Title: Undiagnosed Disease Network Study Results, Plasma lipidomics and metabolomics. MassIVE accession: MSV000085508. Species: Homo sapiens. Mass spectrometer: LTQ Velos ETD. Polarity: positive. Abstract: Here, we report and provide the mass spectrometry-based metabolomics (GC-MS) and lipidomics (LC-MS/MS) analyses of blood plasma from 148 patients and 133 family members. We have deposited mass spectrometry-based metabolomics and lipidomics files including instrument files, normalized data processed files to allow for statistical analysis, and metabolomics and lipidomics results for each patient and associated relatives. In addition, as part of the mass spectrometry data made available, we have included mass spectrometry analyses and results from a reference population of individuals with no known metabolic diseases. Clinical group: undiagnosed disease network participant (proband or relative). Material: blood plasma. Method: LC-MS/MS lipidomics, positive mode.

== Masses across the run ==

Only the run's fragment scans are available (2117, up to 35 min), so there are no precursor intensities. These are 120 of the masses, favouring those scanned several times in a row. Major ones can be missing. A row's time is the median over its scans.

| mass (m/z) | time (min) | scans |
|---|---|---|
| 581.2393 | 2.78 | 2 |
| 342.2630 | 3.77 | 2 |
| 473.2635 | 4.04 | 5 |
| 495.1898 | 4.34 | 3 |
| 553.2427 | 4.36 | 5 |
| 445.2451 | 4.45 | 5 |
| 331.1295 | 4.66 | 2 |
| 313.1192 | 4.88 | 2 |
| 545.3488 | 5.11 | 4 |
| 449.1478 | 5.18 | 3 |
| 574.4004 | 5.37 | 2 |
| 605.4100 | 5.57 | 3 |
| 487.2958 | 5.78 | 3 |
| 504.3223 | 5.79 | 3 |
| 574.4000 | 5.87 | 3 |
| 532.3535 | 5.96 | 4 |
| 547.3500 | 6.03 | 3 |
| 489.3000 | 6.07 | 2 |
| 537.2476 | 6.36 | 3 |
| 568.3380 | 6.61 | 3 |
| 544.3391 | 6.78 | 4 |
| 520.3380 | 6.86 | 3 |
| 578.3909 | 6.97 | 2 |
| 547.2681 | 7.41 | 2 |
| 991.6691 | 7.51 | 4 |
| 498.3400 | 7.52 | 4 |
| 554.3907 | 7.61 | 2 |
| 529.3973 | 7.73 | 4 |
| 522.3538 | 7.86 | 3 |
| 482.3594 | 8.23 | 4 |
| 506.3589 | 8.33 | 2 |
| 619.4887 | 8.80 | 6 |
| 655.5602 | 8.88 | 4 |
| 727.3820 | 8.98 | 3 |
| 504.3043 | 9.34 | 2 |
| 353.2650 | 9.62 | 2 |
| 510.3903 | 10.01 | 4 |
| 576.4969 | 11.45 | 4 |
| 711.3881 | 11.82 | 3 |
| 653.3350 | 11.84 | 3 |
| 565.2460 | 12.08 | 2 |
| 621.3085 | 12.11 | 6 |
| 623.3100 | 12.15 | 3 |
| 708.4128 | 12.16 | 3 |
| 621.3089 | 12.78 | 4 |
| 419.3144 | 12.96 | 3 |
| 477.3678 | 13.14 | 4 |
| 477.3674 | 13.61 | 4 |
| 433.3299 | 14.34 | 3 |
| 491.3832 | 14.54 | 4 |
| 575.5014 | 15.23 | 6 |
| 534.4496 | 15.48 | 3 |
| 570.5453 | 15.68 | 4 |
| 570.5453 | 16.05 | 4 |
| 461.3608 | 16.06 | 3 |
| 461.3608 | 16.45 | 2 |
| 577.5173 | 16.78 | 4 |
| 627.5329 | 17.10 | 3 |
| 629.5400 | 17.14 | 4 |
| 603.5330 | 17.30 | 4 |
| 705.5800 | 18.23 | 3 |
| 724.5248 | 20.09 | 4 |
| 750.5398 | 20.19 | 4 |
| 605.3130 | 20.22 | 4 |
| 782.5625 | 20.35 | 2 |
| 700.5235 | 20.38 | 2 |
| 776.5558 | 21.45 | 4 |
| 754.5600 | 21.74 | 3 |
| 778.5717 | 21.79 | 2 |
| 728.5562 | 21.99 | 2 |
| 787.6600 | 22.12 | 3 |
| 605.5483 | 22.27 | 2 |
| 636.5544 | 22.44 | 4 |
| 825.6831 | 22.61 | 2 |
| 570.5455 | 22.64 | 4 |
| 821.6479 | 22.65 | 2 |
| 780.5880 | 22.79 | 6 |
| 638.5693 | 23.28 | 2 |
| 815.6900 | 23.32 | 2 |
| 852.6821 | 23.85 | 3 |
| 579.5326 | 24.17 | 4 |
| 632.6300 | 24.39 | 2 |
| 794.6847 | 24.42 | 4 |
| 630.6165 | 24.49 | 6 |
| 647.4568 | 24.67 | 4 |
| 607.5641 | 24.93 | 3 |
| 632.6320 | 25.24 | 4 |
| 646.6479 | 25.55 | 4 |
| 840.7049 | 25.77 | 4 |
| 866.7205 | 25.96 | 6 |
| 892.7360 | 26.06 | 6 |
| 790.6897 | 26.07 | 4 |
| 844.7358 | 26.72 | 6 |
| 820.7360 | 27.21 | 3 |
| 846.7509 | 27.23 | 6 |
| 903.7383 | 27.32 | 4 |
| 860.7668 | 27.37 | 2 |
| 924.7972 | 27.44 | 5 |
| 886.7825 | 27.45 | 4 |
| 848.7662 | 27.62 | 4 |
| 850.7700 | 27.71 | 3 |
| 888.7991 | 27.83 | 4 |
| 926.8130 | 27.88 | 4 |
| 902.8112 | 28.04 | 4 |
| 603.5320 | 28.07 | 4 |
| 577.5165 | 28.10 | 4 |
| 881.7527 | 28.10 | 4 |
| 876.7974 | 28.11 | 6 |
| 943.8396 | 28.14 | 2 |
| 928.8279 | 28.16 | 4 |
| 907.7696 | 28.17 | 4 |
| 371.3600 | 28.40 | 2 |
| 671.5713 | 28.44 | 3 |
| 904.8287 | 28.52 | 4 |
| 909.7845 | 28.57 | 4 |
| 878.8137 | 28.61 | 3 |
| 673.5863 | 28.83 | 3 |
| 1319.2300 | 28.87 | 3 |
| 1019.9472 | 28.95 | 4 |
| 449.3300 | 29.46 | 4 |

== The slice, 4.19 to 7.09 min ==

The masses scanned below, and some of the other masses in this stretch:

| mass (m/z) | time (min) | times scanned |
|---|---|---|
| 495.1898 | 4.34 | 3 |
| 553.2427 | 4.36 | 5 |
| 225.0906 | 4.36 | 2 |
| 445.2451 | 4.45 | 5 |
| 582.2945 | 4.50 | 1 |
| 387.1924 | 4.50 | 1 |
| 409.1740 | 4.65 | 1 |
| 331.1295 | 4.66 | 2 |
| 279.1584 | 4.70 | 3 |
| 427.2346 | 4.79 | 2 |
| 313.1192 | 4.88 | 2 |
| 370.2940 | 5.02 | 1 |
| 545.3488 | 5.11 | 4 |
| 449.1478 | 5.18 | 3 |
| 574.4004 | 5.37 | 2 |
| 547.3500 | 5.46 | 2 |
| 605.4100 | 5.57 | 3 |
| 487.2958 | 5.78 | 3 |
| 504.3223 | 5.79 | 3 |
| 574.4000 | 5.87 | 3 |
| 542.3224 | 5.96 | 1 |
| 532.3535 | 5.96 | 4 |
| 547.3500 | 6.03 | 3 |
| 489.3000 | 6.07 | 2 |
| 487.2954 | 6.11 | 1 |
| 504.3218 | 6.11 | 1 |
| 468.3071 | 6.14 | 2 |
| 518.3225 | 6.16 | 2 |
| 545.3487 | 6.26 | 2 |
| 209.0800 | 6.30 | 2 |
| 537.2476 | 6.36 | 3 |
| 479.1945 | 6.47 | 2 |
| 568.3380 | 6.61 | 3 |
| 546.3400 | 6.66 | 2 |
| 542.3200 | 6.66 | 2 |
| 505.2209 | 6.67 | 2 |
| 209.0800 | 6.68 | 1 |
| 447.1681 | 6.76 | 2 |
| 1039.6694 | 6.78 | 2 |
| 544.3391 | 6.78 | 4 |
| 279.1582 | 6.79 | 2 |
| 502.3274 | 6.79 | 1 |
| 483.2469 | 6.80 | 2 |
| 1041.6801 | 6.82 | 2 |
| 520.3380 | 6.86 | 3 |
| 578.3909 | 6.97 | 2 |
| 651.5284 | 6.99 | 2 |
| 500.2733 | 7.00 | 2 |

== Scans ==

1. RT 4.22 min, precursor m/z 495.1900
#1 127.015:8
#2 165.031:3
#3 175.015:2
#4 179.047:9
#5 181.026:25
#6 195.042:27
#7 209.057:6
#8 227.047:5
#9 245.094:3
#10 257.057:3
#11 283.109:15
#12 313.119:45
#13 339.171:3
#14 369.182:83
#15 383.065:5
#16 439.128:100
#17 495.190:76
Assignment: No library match. Ranked ion formulas (unconfirmed): C21H37O9P2+, score 0.42. Losses from the precursor: C4H8 to 439.128.

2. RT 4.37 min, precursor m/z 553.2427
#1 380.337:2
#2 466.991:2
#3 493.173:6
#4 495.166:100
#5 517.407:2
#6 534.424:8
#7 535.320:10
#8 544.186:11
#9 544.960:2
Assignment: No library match. No confident formula.

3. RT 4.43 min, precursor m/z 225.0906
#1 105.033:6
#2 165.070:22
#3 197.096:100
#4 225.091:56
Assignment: [M+H-H2O]+ of C15H14O3; best candidate, uncertain: methyl 2-hydroxy-2,2-diphenylacetate, COC(=O)C(O)(c1ccccc1)c1ccccc1. Confidence 0.69.
Structure candidates for C15H14O3 [M+H-H2O]+, most likely first: methyl 2-hydroxy-2,2-diphenylacetate, COC(=O)C(O)(c1ccccc1)c1ccccc1, p=69%; other, p=31%
Assigned peaks: 105.033: C7H5O+ (loss of C8H8O); 165.070: C13H9+ (loss of C2H4O2); 197.096: C14H13O+ (loss of CO); 225.091: C15H13O2+ precursor

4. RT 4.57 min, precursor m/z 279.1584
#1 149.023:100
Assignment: C16H23O4+; most likely C16H22O4 as [M+H]+. No structure assigned. Confidence 0.70. Likely class: Benzene and substituted derivatives.
Structure candidates for C16H22O4 [M+H]+, most likely first: Dibutyl phthalate, CCCCOC(=O)c1ccccc1C(=O)OCCCC, p=29%; Diisobutyl phthalate, CC(C)COC(=O)c1ccccc1C(=O)OCC(C)C, p=8%; Octyl hydrogen phthalate, CCCCCCCCOC(=O)c1ccccc1C(=O)O, p=6%; other, p=57%
Assigned peaks: 149.023: C8H5O3+ (loss of C8H18O)

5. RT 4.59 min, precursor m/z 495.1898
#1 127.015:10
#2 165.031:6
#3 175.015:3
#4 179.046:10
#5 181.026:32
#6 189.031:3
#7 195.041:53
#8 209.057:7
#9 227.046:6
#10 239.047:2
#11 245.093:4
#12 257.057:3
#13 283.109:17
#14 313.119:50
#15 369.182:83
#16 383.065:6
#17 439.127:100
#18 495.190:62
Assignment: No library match. Ranked ion formulas (unconfirmed): C21H37O9P2+, score 0.50. Losses from the precursor: C4H8 to 439.127.

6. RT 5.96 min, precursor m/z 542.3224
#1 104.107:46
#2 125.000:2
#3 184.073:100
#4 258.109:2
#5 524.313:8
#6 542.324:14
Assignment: [M+H]+ of LPC 20:5, C28H48NO7P (rule-based lipid annotation). The chain is known only by its carbons and double bonds.
Assigned peaks: 104.107: C5H14NO+; 184.073: C5H15NO4P+; 524.313: C28H47NO6P+ (loss of H2O); 542.324: C28H49NO7P+ precursor

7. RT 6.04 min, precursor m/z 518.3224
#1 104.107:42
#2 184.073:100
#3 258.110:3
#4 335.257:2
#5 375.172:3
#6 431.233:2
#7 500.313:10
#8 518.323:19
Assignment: lysophosphatidylcholine; LPC 18:3; C26H48NO7P; [M+H]+.
Assigned peaks: 104.107: C5H14NO+; 184.073: C5H15NO4P+; 500.313: C26H47NO6P+ (loss of H2O); 518.323: C26H49NO7P+ precursor

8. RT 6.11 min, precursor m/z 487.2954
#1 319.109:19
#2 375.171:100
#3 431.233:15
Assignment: [M+H]+ of C29H43O4P; best candidate, uncertain: CC(C)(C)c1cc2c(c(C(C)(C)C)c1)OP(=O)(O)Oc1c(cc(C(C)(C)C)cc1C(C)(C)C)C2. Confidence 0.54. Likely class: Organic phosphoric acids and derivatives.
Structure candidates for C29H43O4P [M+H]+, most likely first: CC(C)(C)c1cc2c(c(C(C)(C)C)c1)OP(=O)(O)Oc1c(cc(C(C)(C)C)cc1C(C)(C)C)C2, p=54%; CC(C)(C)c1ccc2c(C(C)(C)C)c1Cc1c(C(C)(C)C)ccc(c1C(C)(C)C)OP(=O)(O)O2, p=4%; COP1(=O)Oc2c(cc(C(C)(C)C)cc2C(C)(C)C)-c2cc(C(C)(C)C)cc(C(C)(C)C)c2O1, p=4%; CC(C)(C)c1cc2c(c(C(C)(C)C)c1)Cc1c(cc(C(C)(C)C)cc1C(C)(C)C)OP(=O)(O)O2, p=4%; other, p=34%
Assigned peaks: 319.109: C17H20O4P+ (loss of C12H24); 375.171: C21H28O4P+ (loss of C8H16); 431.233: C25H36O4P+ (loss of C4H8)

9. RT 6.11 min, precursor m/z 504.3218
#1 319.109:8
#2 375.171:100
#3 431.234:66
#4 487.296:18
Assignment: Comes out with scan 8, and together they fit one molecule, C29H43O4P, as [M+H]+ there and [M+NH4]+ here. That would make the ion C29H47NO4P+.
Structure candidates for C29H43O4P [M+NH4]+, most likely first: CC(C)(C)c1cc2c(c(C(C)(C)C)c1)OP(=O)(O)Oc1c(cc(C(C)(C)C)cc1C(C)(C)C)C2, p=47%; other, p=53%
Assigned peaks: 319.109: C17H20O4P+ (loss of C12H27N); 375.171: C21H28O4P+ (loss of C8H19N); 431.234: C25H36O4P+ (loss of C4H11N); 487.296: C29H44O4P+ (loss of NH3)

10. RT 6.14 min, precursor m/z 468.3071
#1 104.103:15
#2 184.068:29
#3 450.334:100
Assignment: The ion is C22H47NO7P+. Much of the strong signal is not assigned to this ion.

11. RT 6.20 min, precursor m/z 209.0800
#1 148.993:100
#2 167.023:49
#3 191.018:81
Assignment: Tentative composition C11H13O4+. A better scan would help confirm this. Much of the strong signal is not assigned to this ion.

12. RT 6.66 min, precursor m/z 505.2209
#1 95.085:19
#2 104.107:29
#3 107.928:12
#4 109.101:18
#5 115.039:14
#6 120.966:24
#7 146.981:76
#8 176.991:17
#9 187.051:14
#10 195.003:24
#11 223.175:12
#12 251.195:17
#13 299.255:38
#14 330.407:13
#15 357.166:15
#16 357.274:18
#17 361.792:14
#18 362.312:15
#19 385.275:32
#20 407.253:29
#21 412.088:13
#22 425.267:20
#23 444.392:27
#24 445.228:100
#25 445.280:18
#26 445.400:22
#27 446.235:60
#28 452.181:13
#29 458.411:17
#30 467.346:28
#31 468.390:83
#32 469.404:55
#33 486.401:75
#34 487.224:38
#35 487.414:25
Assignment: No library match. No confident formula. Small ions: 115.039 C5H7O3+, 109.101 C8H13+, 104.107 C5H14NO+, 95.085 C7H11+.

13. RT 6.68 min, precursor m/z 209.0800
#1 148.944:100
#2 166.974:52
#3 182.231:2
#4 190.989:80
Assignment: Tentative composition C11H13O4+. A better scan would help confirm this. Much of the strong signal is not assigned to this ion.

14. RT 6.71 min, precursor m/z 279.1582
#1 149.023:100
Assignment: C16H23O4+; most likely C16H22O4 as [M+H]+. No structure assigned. Confidence 0.85. Likely class: Benzene and substituted derivatives.
Structure candidates for C16H22O4 [M+H]+, most likely first: Diisobutyl phthalate, CC(C)COC(=O)c1ccccc1C(=O)OCC(C)C, p=29%; Dibutyl phthalate, CCCCOC(=O)c1ccccc1C(=O)OCCCC, p=7%; Octyl hydrogen phthalate, CCCCCCCCOC(=O)c1ccccc1C(=O)O, p=5%; other, p=59%
Assigned peaks: 149.023: C8H5O3+ (loss of C8H18O)

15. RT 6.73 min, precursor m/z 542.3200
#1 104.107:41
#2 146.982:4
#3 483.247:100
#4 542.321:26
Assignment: C26H50NNaO7P+; most likely C26H50NO7P as [M+Na]+. No structure assigned. Confidence 0.99. Likely class: Glycerophospholipids.
Assigned peaks: 104.107: C5H14NO+; 146.982: C2H5NaO4P+; 483.247: C23H41NaO7P+ (loss of C3H9N); 542.321: C26H50NNaO7P+ precursor

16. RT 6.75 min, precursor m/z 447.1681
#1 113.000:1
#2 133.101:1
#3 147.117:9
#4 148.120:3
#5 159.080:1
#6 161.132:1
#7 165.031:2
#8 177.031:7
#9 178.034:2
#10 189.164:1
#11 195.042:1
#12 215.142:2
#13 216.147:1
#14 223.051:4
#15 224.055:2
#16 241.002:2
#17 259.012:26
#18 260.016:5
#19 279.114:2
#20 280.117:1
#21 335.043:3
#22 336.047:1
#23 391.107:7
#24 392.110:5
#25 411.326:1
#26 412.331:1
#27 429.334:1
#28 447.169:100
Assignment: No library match. No confident formula. Losses from the precursor: C4H8 to 391.107. Small ions: 147.117 C11H15+.

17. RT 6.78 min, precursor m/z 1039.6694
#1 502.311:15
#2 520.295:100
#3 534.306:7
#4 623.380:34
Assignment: Tentative composition C52H101N2O14P2+. A better scan would help confirm this. Much of the strong signal is not assigned to this ion.

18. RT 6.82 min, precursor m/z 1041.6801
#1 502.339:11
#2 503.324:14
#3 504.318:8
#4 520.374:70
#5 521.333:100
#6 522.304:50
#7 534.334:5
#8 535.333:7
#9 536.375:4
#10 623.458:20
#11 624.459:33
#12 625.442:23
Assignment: Tentative composition C52H101N2O14P2+. What was isolated is the M+2 isotope of that ion.

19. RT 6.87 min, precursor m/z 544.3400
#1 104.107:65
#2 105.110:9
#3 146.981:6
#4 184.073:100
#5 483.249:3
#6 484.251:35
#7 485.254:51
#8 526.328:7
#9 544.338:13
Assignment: Likely the lipid LPC 20:4 (C28H50NO7P, [M+H]+). Confidence 0.75.
Assigned peaks: 104.107: C5H14NO+; 184.073: C5H15NO4P+; 526.328: C28H49NO6P+ (loss of H2O); 544.338: C28H51NO7P+ precursor

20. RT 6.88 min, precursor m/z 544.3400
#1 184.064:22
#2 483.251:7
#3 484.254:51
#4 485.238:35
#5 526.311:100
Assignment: Tentative composition C28H51NO7P+. A better scan would help confirm this. Much of the strong signal is not assigned to this ion.

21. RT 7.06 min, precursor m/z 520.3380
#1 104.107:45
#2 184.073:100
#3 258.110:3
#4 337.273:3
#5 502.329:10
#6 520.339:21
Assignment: lysophosphatidylcholine; LPC 18:2; C26H50NO7P; [M+H]+. Double-bond position and branching are not determined.
Assigned peaks: 104.107: C5H14NO+; 184.073: C5H15NO4P+; 502.329: C26H49NO6P+ (loss of H2O); 520.339: C26H51NO7P+ precursor

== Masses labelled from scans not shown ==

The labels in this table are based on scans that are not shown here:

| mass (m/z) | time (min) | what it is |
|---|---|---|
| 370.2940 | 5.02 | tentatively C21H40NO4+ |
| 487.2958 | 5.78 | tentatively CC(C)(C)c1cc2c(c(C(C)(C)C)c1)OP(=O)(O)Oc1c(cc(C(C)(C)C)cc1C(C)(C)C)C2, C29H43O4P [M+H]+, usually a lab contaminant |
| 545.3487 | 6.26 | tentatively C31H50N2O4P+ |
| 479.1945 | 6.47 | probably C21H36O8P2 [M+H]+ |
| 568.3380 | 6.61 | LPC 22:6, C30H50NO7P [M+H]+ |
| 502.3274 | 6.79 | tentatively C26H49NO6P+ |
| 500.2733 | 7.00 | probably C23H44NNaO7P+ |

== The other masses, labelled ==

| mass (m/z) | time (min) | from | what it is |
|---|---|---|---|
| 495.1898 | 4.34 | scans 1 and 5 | unknown |
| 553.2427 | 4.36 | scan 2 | unknown |
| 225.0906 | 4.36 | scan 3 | tentatively methyl 2-hydroxy-2,2-diphenylacetate, C15H14O3 [M+H-H2O]+ |
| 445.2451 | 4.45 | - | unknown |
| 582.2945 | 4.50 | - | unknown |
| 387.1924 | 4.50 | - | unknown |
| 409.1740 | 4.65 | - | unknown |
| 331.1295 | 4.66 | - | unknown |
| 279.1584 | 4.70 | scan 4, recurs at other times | probably C16H22O4 [M+H]+ (perhaps background, or a peak's tail) |
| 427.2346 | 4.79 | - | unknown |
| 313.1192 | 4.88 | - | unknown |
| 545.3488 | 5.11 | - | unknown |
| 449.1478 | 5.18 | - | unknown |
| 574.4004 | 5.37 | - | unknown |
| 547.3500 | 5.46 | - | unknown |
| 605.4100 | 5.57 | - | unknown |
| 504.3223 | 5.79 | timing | probably [M+NH4]+ of the molecule that gives 487.2958 (C29H43O4P), usually a lab contaminant |
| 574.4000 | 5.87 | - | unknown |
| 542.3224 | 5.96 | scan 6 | LPC 20:5, C28H48NO7P [M+H]+ |
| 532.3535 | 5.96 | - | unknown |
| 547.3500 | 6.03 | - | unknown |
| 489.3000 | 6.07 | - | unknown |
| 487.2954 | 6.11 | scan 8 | tentatively CC(C)(C)c1cc2c(c(C(C)(C)C)c1)OP(=O)(O)Oc1c(cc(C(C)(C)C)cc1C(C)(C)C)C2, C29H43O4P [M+H]+, usually a lab contaminant |
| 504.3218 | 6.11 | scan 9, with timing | probably [M+NH4]+ of the molecule that gives 487.2954 (C29H43O4P), usually a lab contaminant |
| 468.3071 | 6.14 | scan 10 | probably C22H47NO7P+ (the spectrum may be mixed) |
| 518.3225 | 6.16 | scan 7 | LPC 18:3, C26H48NO7P [M+H]+ |
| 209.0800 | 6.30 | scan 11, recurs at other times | tentatively C11H13O4+ (the spectrum may be mixed) (perhaps background, or a peak's tail) |
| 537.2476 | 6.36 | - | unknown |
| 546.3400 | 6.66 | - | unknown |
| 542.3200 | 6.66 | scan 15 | probably C26H50NO7P [M+Na]+ |
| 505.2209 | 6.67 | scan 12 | unknown |
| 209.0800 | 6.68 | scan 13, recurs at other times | tentatively C11H13O4+ (the spectrum may be mixed) (perhaps background, or a peak's tail) |
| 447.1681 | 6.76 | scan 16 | unknown |
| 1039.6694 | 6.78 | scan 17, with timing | probably [2M+H]+ of the molecule that gives 520.3380 (LPC 18:2) |
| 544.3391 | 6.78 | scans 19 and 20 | likely LPC 20:4, C28H50NO7P [M+H]+ |
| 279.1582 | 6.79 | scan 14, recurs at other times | probably C16H22O4 [M+H]+ (perhaps background, or a peak's tail) |
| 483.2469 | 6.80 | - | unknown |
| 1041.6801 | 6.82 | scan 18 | perhaps an isotope peak of C52H101N2O14P2+ |
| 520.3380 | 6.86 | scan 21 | LPC 18:2, C26H50NO7P [M+H]+ |
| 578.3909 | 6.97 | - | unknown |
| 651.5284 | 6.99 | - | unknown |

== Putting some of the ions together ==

- At 5.78 min, 2 masses probably come from one molecule, tentatively CC(C)(C)c1cc2c(c(C(C)(C)C)c1)OP(=O)(O)Oc1c(cc(C(C)(C)C)cc1C(C)(C)C)C2 (C29H43O4P), usually a lab contaminant: 487.2958 [M+H]+ and 504.3223 [M+NH4]+.
- At 6.11 min, 2 masses probably come from one molecule, tentatively CC(C)(C)c1cc2c(c(C(C)(C)C)c1)OP(=O)(O)Oc1c(cc(C(C)(C)C)cc1C(C)(C)C)C2 (C29H43O4P), usually a lab contaminant: 487.2954 [M+H]+ and 504.3218 [M+NH4]+.
- At 6.86 min, 2 masses probably come from one molecule, LPC 18:2 (C26H50NO7P): 520.3380 [M+H]+ and 1039.6694 [2M+H]+.